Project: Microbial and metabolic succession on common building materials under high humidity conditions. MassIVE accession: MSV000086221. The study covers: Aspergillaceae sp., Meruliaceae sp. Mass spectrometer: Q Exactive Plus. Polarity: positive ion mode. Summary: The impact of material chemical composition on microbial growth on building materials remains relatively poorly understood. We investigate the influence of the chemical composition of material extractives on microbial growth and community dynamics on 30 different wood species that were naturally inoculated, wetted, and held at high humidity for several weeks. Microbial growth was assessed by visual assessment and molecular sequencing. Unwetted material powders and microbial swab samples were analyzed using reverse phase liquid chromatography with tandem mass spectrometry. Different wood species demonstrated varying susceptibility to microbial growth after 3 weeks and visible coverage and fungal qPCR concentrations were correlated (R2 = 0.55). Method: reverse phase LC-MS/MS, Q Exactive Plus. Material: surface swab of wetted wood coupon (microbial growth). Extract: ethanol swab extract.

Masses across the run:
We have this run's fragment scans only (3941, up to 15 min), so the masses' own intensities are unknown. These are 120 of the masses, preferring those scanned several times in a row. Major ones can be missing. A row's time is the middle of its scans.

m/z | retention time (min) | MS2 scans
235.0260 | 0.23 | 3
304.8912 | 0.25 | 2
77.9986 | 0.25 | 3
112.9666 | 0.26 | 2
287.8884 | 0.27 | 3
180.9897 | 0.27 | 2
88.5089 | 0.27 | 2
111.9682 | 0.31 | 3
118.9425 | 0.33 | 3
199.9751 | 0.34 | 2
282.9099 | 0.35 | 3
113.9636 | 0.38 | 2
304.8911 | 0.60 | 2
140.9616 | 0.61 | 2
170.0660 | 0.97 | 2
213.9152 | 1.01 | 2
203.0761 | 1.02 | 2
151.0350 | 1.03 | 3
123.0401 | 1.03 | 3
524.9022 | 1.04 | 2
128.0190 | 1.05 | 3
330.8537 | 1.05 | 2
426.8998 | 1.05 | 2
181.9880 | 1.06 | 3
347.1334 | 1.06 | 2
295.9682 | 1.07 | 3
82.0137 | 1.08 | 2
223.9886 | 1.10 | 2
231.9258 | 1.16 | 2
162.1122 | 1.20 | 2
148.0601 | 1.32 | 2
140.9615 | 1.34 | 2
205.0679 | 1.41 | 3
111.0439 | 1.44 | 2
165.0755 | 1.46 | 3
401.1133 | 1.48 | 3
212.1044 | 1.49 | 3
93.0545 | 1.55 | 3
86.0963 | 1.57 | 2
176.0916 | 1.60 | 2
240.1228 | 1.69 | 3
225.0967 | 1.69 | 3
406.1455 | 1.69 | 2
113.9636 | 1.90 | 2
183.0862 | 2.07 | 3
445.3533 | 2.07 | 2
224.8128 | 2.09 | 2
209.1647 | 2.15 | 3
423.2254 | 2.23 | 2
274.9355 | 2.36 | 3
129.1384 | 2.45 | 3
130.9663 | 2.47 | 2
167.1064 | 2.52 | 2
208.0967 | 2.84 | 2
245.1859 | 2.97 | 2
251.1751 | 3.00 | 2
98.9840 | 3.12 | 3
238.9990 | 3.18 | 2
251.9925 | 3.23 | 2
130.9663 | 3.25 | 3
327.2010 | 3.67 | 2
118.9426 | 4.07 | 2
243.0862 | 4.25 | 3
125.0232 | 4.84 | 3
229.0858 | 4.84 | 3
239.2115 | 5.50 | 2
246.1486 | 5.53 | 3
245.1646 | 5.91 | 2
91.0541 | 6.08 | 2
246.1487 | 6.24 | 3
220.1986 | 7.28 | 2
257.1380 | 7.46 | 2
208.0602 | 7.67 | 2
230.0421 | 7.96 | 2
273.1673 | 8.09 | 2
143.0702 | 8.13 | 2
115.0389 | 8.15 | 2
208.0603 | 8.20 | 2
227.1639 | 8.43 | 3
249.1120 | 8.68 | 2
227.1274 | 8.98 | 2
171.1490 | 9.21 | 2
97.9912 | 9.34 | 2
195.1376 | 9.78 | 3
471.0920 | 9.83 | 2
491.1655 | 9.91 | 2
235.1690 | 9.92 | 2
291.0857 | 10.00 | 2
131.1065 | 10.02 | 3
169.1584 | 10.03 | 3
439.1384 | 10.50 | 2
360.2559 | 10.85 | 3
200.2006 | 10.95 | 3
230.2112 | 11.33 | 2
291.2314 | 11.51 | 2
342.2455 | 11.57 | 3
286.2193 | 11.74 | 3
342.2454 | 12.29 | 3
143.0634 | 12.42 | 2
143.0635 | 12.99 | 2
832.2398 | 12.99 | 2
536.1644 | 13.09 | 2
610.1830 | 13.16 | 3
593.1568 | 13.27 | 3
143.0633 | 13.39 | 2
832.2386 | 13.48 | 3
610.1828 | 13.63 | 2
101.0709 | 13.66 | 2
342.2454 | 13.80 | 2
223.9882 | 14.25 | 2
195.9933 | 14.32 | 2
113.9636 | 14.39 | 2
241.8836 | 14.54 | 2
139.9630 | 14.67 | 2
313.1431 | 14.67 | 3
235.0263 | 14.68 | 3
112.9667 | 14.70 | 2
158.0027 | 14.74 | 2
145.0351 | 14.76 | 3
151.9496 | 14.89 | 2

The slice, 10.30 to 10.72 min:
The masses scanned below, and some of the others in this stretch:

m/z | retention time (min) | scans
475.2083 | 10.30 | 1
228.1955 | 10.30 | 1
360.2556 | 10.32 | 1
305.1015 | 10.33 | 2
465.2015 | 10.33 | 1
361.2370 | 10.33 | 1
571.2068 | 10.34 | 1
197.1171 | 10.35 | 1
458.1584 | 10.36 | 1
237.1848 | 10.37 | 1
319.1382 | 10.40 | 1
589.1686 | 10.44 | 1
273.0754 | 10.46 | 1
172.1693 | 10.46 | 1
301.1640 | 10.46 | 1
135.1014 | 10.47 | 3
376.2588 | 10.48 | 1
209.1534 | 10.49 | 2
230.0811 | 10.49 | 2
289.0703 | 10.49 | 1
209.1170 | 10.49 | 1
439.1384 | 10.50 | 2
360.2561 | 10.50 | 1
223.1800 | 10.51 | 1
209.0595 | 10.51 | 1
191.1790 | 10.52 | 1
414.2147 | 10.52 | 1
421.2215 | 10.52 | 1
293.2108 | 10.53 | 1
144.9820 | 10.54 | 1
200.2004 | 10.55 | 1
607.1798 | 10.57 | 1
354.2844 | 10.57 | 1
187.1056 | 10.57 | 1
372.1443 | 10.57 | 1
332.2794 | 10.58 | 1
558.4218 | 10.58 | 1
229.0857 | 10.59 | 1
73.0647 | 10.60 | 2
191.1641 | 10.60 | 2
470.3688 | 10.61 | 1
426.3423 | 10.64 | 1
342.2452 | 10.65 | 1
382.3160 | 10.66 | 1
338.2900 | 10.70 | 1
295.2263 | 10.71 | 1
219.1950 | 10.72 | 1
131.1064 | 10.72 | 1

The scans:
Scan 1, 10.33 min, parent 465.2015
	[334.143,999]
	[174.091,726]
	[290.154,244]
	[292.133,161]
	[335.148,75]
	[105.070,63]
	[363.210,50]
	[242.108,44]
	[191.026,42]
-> Tentative composition C26H29N2O6+.
Peaks: 334.143 = C21H20NO3+; 292.133 = C19H18NO2+; 290.154 = C20H20NO+; 174.091 = C11H12NO+; 105.070 = C8H9+

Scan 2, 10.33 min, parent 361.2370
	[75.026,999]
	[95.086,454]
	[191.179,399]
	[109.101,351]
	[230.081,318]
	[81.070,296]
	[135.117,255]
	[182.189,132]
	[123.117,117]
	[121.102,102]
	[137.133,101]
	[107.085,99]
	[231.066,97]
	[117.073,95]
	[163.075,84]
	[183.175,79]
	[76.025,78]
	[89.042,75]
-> Tentative composition C22H33O4+. This ion alone may not settle the call.
Peaks: 191.179 = C14H23+; 183.175 = C12H23O+; 163.075 = C10H11O2+; 137.133 = C10H17+; 135.117 = C10H15+; 123.117 = C9H15+; 121.102 = C9H13+; 109.101 = C8H13+; 107.085 = C8H11+; 95.086 = C7H11+; 81.070 = C6H9+

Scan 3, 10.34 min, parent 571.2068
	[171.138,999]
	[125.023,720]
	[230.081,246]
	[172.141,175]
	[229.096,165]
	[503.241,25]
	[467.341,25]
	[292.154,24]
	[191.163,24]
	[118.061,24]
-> By mass alone: 171.138 C10H19O2+, 125.023 C6H5O3+. Candidate ion formulas, none certain: C32H31N2O8+ 0.26. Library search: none.

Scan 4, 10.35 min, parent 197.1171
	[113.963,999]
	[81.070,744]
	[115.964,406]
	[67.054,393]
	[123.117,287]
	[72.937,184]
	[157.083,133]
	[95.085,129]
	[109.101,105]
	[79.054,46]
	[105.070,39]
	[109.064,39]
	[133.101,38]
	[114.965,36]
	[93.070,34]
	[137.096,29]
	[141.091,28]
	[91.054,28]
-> C11H17O3+; most likely C11H16O3 as [M+H]+. No structure assigned. Some main peaks are unassigned, so the spectrum may be mixed.

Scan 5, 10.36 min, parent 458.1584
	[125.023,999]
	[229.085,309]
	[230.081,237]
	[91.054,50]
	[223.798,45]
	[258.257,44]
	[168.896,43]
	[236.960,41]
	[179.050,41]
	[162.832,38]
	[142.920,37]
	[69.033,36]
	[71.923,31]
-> Tentative composition C27H24NO6+.
Chance of each structure for C27H23NO6 [M+H]+: COc1cc(C(Cc2ccccc2)n2cc(C(=O)O)c(Cc3ccccc3)cc2=O)oc(=O)c1 (in silico), p=0.10; not listed, p=0.90
Peaks: 230.081 = C13H12NO3+; 229.085 = C14H13O3+; 179.050 = C13H7O+; 125.023 = C6H5O3+; 91.054 = C7H7+

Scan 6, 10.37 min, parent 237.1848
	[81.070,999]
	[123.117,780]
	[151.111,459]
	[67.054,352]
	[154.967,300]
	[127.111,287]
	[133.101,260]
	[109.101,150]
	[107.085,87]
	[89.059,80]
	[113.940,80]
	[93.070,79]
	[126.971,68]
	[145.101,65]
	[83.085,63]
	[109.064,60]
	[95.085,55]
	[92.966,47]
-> C15H25O2+; most likely C15H24O2 as [M+H]+. No structure assigned.
Peaks: 151.111 = C10H15O+ (C5H10O lost); 133.101 = C10H13+; 127.111 = C8H15O+; 123.117 = C9H15+; 109.101 = C8H13+; 109.064 = C7H9O+; 107.085 = C8H11+; 95.085 = C7H11+; 93.070 = C7H9+; 83.085 = C6H11+; 81.070 = C6H9+; 67.054 = C5H7+

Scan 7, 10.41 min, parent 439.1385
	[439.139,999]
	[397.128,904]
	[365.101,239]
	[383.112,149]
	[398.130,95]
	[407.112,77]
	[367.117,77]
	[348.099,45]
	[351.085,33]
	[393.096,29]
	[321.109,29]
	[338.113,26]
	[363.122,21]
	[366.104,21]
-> C24H23O8+; most likely C24H22O8 as [M+H]+. No structure assigned.
Peaks: 439.139 = precursor; 407.112 = C23H19O7+ (CH4O lost); 397.128 = C22H21O7+ (C2H2O lost); 383.112 = C21H19O7+ (C3H4O lost); 367.117 = C21H19O6+ (C3H4O2 lost); 365.101 = C21H17O6+ (C3H6O2 lost)

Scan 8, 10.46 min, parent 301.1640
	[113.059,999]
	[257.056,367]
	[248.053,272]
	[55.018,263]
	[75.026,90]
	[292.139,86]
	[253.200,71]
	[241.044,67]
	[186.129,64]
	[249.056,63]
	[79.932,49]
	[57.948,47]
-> Tentative composition C15H25O6+.
Chance of each structure for C15H24O6 [M+H]+: 2-[2-(2-prop-2-enoyloxypropoxy)propoxy]propyl prop-2-enoate, C=CC(=O)OCC(C)OCC(C)OCC(C)OC(=O)C=C, p=0.33; C=CC(=O)OCC(C)OCC(C)OC(C)COC(=O)C=C, p=0.14; C=CC(=O)OC(C)COCC(C)OCC(C)OC(=O)C=C, p=0.09; 3-[3-(3-prop-2-enoyloxypropoxy)propoxy]propyl prop-2-enoate, C=CC(=O)OCCCOCCCOCCCOC(=O)C=C, p=0.03; not listed, p=0.41
Peaks: 113.059 = C6H9O2+; 55.018 = C3H3O+

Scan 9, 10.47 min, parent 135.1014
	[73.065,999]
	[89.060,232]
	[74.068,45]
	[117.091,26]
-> Likely 2-(2-Ethoxyethoxy)ethanol, CCOCCOCCO (C6H14O3, [M+H]+).
Chance of each structure for C6H14O3 [M+H]+: 2-(2-Ethoxyethoxy)ethanol, CCOCCOCCO, p=0.80; not listed, p=0.20
Peaks: 89.060 = C4H9O2+ (C2H6O lost); 73.065 = C4H9O+ from *CCOCC

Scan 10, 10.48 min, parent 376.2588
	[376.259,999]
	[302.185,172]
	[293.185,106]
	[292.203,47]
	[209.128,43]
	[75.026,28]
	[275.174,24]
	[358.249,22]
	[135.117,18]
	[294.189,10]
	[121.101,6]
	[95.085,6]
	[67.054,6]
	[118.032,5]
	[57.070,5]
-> Ion formula C21H34N3O3+; adduct and structure open.
Peaks: 376.259 = precursor; 358.249 = C21H32N3O2+ (H2O lost); 302.185 = C17H24N3O2+ (C4H10O lost); 293.185 = C16H25N2O3+ (C5H9N lost); 292.203 = C18H28O3+•; 275.174 = C16H23N2O2+; 209.128 = C11H17N2O2+; 135.117 = C10H15+

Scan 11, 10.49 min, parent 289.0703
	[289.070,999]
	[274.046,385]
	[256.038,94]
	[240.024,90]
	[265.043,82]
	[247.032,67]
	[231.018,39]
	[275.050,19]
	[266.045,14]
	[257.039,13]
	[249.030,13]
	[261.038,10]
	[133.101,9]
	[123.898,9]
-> C15H13O6+; most likely C15H12O6 as [M+H]+. No structure assigned.
Peaks: 289.070 = precursor; 274.046 = C14H10O6+•

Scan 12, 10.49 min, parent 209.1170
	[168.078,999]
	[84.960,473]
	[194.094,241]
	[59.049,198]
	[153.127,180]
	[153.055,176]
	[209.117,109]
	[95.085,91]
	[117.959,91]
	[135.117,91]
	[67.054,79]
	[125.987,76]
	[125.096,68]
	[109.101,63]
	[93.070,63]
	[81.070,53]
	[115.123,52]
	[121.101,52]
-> C12H17O3+; most likely C12H16O3 as [M+H]+. No structure assigned.
Chance of each structure for C12H16O3 [M+H]+: Elemicin, C=CCc1cc(OC)c(OC)c(OC)c1, p=0.50; gamma-Asarone, C=CCc1cc(OC)c(OC)cc1OC, p=0.22; not listed, p=0.28
Peaks: 209.117 = precursor; 194.094 = C11H14O3+•; 168.078 = C9H12O3+•; 153.127 = C10H17O+ (C2O2 lost); 153.055 = C8H9O3+ (C4H8 lost); 135.117 = C10H15+ (C2H2O3 lost); 125.096 = C8H13O+ (C4H4O2 lost); 121.101 = C9H13+ (C3H4O3 lost); 109.101 = C8H13+; 95.085 = C7H11+; 93.070 = C7H9+; 81.070 = C6H9+; 67.054 = C5H7+; 59.049 = C3H7O+

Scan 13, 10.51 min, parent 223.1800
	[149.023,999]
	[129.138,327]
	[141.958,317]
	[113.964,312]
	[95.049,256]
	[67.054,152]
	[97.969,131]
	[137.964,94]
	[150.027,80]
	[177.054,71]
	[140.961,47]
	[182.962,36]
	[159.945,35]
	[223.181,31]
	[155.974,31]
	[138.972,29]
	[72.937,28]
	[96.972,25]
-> Tentative composition C13H23N2O+. This spectrum alone may not be enough to confirm it. Some main peaks are unassigned, so the spectrum may be mixed.

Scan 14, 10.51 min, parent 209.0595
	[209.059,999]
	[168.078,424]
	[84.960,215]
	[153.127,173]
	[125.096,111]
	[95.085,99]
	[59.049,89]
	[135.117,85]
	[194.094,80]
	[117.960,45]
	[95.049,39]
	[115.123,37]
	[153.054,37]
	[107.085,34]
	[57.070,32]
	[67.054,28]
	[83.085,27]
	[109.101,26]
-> By mass alone: 67.054 C5H7+, 59.049 C3H7O+, 57.070 C4H9+. No confident formula. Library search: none.

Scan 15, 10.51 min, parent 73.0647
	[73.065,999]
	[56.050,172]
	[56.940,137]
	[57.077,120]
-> C4H9O+; most likely C4H8O as [M+H]+. No structure assigned.

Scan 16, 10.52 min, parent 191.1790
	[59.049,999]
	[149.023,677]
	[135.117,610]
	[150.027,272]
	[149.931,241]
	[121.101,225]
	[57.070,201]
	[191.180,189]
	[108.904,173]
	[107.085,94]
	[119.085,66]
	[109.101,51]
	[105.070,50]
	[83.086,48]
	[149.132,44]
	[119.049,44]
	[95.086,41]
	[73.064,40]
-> Tentative composition C14H23+. A better scan would help confirm this. Some main peaks are unassigned, so the spectrum may be mixed.

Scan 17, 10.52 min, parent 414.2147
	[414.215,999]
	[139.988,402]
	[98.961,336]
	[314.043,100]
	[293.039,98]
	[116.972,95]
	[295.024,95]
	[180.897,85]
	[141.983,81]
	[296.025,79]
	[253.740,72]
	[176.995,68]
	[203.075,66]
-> Tentative composition C21H33KN3O3+. This ion alone may not settle the call.

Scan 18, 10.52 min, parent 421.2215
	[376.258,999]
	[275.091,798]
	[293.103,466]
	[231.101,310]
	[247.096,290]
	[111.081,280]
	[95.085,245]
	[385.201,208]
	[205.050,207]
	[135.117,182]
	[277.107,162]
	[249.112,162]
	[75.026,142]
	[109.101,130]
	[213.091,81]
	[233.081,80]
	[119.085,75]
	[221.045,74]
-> Mass differences fit 2 H2O to 385.201. By mass alone: 135.117 C10H15+, 119.085 C9H11+, 111.081 C7H11O+, 109.101 C8H13+, 95.085 C7H11+. No confident formula. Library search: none.

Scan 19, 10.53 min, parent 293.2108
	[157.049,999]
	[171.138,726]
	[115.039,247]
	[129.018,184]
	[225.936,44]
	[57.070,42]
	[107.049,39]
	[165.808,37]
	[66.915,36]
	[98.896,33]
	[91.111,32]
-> Ion formula C18H29O3+; adduct and structure open. A better scan would help confirm this. Some main peaks are unassigned, so the spectrum may be mixed.

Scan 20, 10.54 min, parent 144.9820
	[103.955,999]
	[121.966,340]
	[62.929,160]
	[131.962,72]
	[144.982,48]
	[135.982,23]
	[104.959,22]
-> Likely inorganic or metal-containing ion.

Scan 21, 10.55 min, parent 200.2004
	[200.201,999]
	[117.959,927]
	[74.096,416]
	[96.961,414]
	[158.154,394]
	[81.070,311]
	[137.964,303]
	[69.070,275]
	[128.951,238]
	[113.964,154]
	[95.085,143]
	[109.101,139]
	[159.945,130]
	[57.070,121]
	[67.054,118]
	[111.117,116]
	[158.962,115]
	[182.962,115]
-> C12H26NO+; most likely C12H25NO as [M+H]+. No structure assigned.

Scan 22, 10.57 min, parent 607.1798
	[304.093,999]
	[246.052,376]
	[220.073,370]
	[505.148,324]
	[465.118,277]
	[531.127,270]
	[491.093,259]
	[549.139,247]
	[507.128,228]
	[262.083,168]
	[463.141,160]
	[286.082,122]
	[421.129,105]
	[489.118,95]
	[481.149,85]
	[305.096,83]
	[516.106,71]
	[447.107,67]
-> Ion formula C32H31O12+; adduct and structure open. Likely class: Naphthopyrans.
Peaks: 549.139 = C29H25O11+ (C3H6O lost); 531.127 = C29H23O10+ (C3H8O2 lost); 507.128 = C27H23O10+; 505.148 = C28H25O9+; 489.118 = C27H21O9+; 481.149 = C26H25O9+; 465.118 = C25H21O9+; 447.107 = C25H19O8+; 421.129 = C24H21O7+; 304.093 = C16H16O6+•; 262.083 = C14H14O5+•; 246.052 = C13H10O5+•; 220.073 = C12H12O4+•

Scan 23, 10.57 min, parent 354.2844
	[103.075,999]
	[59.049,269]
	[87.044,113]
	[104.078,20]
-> C17H40NO6+; most likely C17H36O6 as [M+NH4]+. No structure assigned. Likely class: Organooxygen compounds.
Chance of each structure for C17H36O6 [M+NH4]+: CCCCOCCOCCOCOCCOCCOCCCC, p=0.42; not listed, p=0.58
Peaks: 103.075 = C5H11O2+; 87.044 = C4H7O2+; 59.049 = C3H7O+

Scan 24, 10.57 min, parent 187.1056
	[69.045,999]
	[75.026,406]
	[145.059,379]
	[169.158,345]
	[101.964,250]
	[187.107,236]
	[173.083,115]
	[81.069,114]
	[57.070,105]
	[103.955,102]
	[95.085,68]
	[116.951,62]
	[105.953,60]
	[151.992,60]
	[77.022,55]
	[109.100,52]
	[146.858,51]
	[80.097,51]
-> Mass differences fit C3H6 to 145.059. By mass alone: 81.069 C6H9+, 57.070 C4H9+. No confident formula. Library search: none.

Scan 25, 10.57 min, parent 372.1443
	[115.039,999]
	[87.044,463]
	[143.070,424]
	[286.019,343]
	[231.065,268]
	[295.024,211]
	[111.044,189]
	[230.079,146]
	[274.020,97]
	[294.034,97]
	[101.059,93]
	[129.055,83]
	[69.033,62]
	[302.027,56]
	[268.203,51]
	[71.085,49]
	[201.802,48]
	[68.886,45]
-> Tentative composition C20H22NO6+.
Peaks: 231.065 = C13H11O4+; 143.070 = C7H11O3+; 129.055 = C6H9O3+; 115.039 = C5H7O3+; 111.044 = C6H7O2+; 101.059 = C5H9O2+; 87.044 = C4H7O2+; 71.085 = C5H11+; 69.033 = C4H5O+

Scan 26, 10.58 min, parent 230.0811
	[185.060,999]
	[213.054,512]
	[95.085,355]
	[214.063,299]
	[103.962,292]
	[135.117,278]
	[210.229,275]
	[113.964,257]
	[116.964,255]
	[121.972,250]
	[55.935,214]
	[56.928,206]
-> Ion formula C13H12NO3+; adduct and structure open.

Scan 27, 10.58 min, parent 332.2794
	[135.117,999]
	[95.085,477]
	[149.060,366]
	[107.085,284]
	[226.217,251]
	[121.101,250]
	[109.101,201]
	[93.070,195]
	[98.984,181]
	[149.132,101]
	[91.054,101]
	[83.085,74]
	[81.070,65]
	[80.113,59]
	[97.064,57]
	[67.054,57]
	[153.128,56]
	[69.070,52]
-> Ion formula C18H38NO4+; adduct and structure open.
Peaks: 226.217 = C14H28NO+; 153.128 = C10H17O+; 149.132 = C11H17+; 135.117 = C10H15+; 121.101 = C9H13+; 109.101 = C8H13+; 107.085 = C8H11+; 97.064 = C6H9O+; 95.085 = C7H11+; 93.070 = C7H9+; 91.054 = C7H7+; 83.085 = C6H11+; 81.070 = C6H9+; 69.070 = C5H9+; 67.054 = C5H7+

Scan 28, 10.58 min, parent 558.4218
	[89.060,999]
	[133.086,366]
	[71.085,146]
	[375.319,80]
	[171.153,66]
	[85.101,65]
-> [M+NH4]+ of C27H56O10; best candidate, uncertain: CCCCCCCCCOCCOCCOCCOCCOCCOCCOCCOCCOCCO. Likely class: Organooxygen compounds.
Chance of each structure for C27H56O10 [M+NH4]+: CCCCCCCCCOCCOCCOCCOCCOCCOCCOCCOCCOCCO, p=0.53; not listed, p=0.47
Peaks: 133.086 = C6H13O3+; 89.060 = C4H9O2+; 85.101 = C6H13+; 71.085 = C5H11+

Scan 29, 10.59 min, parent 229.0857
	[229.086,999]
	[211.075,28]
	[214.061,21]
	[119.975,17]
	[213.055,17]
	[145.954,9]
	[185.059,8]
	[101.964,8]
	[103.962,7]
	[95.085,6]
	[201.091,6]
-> [M+H]+ of C14H12O3; best candidate, uncertain: Xanthyletin, CC1(C)C=Cc2cc3ccc(=O)oc3cc2O1.

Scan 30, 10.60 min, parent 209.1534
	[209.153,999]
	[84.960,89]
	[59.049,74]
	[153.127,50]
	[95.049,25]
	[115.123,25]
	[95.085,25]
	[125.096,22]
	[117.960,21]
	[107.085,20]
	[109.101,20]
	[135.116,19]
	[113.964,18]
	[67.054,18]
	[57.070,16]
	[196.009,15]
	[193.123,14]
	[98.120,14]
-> Tentative composition C13H21O2+.
Peaks: 209.153 = precursor; 193.123 = C12H17O2+ (CH4 lost); 153.127 = C10H17O+ (C3H4O lost); 135.116 = C10H15+ (C3H6O2 lost); 125.096 = C8H13O+ (C5H8O lost); 109.101 = C8H13+; 107.085 = C8H11+; 95.085 = C7H11+; 95.049 = C6H7O+; 67.054 = C5H7+; 59.049 = C3H7O+; 57.070 = C4H9+

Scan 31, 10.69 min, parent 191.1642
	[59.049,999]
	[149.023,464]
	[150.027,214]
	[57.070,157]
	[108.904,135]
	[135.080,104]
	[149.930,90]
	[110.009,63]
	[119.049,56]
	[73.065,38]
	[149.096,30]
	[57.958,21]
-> C10H23O3+; most likely C10H22O3 as [M+H]+. No structure assigned.
Chance of each structure for C10H22O3 [M+H]+: 1-(1-butoxypropan-2-yloxy)propan-2-ol, CCCCOCC(C)OCC(C)O, p=0.17; 3-(3-butoxypropoxy)propan-1-ol, CCCCOCCCOCCCO (in silico), p=0.03; not listed, p=0.80
Peaks: 59.049 = C3H7O+; 57.070 = C4H9+

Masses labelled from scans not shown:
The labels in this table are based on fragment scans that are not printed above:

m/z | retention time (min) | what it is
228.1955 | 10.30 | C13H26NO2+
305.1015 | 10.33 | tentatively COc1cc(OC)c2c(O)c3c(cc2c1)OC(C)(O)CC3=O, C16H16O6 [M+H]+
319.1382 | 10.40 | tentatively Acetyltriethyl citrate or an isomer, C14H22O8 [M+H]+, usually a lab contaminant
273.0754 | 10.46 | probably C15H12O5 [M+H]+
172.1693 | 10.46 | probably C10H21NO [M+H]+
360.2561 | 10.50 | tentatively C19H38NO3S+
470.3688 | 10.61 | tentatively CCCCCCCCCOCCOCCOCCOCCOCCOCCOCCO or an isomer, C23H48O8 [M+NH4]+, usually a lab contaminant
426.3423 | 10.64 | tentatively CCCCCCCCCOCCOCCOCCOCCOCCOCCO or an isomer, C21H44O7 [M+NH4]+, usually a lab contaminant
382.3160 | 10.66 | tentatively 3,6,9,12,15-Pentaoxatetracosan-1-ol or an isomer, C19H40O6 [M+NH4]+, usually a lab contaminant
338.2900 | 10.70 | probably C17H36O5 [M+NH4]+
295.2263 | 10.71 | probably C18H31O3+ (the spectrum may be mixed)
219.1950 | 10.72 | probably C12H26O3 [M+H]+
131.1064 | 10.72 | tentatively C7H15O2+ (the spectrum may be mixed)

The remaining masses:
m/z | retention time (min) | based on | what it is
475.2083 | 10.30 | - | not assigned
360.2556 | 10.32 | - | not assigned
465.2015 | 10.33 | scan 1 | tentatively C26H29N2O6+
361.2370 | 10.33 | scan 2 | tentatively C22H33O4+
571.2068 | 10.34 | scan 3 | not assigned
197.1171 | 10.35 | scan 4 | probably C11H16O3 [M+H]+ (the spectrum may be mixed)
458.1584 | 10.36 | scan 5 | tentatively C27H24NO6+
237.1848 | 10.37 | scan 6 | probably C15H24O2 [M+H]+
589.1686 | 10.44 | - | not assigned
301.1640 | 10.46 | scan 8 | tentatively C15H25O6+
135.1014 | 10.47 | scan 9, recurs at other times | likely 2-(2-Ethoxyethoxy)ethanol, C6H14O3 [M+H]+, usually a lab contaminant (perhaps background, or a peak's tail)
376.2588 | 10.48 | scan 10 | C21H34N3O3+
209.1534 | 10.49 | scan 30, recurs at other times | tentatively C13H21O2+ (perhaps background, or a peak's tail)
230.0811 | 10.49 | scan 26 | probably C13H12NO3+
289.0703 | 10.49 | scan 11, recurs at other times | probably C15H12O6 [M+H]+ (perhaps background, or a peak's tail)
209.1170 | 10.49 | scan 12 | probably C12H16O3 [M+H]+
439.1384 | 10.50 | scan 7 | probably C24H22O8 [M+H]+
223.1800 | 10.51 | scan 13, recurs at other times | tentatively C13H23N2O+ (the spectrum may be mixed) (perhaps background, or a peak's tail)
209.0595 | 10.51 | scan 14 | not assigned
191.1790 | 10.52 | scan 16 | tentatively C14H23+ (the spectrum may be mixed)
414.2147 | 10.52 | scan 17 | tentatively C21H33KN3O3+
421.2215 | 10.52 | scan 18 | not assigned
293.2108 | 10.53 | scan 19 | probably C18H29O3+ (the spectrum may be mixed)
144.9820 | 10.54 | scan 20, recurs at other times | probably an inorganic or metal-containing ion (perhaps background, or a peak's tail)
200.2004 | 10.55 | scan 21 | probably C12H25NO [M+H]+
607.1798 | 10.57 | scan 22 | C32H31O12+
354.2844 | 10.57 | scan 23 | probably C17H36O6 [M+NH4]+
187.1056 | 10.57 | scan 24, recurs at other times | not assigned (perhaps background, or a peak's tail)
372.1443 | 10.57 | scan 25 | tentatively C20H22NO6+
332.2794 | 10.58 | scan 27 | C18H38NO4+
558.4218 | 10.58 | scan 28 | tentatively CCCCCCCCCOCCOCCOCCOCCOCCOCCOCCOCCOCCO, C27H56O10 [M+NH4]+, usually a lab contaminant
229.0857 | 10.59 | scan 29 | tentatively Xanthyletin, C14H12O3 [M+H]+
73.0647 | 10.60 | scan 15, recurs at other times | probably C4H8O [M+H]+ (perhaps background, or a peak's tail)
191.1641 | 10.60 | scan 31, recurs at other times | probably C10H22O3 [M+H]+ (perhaps background, or a peak's tail)
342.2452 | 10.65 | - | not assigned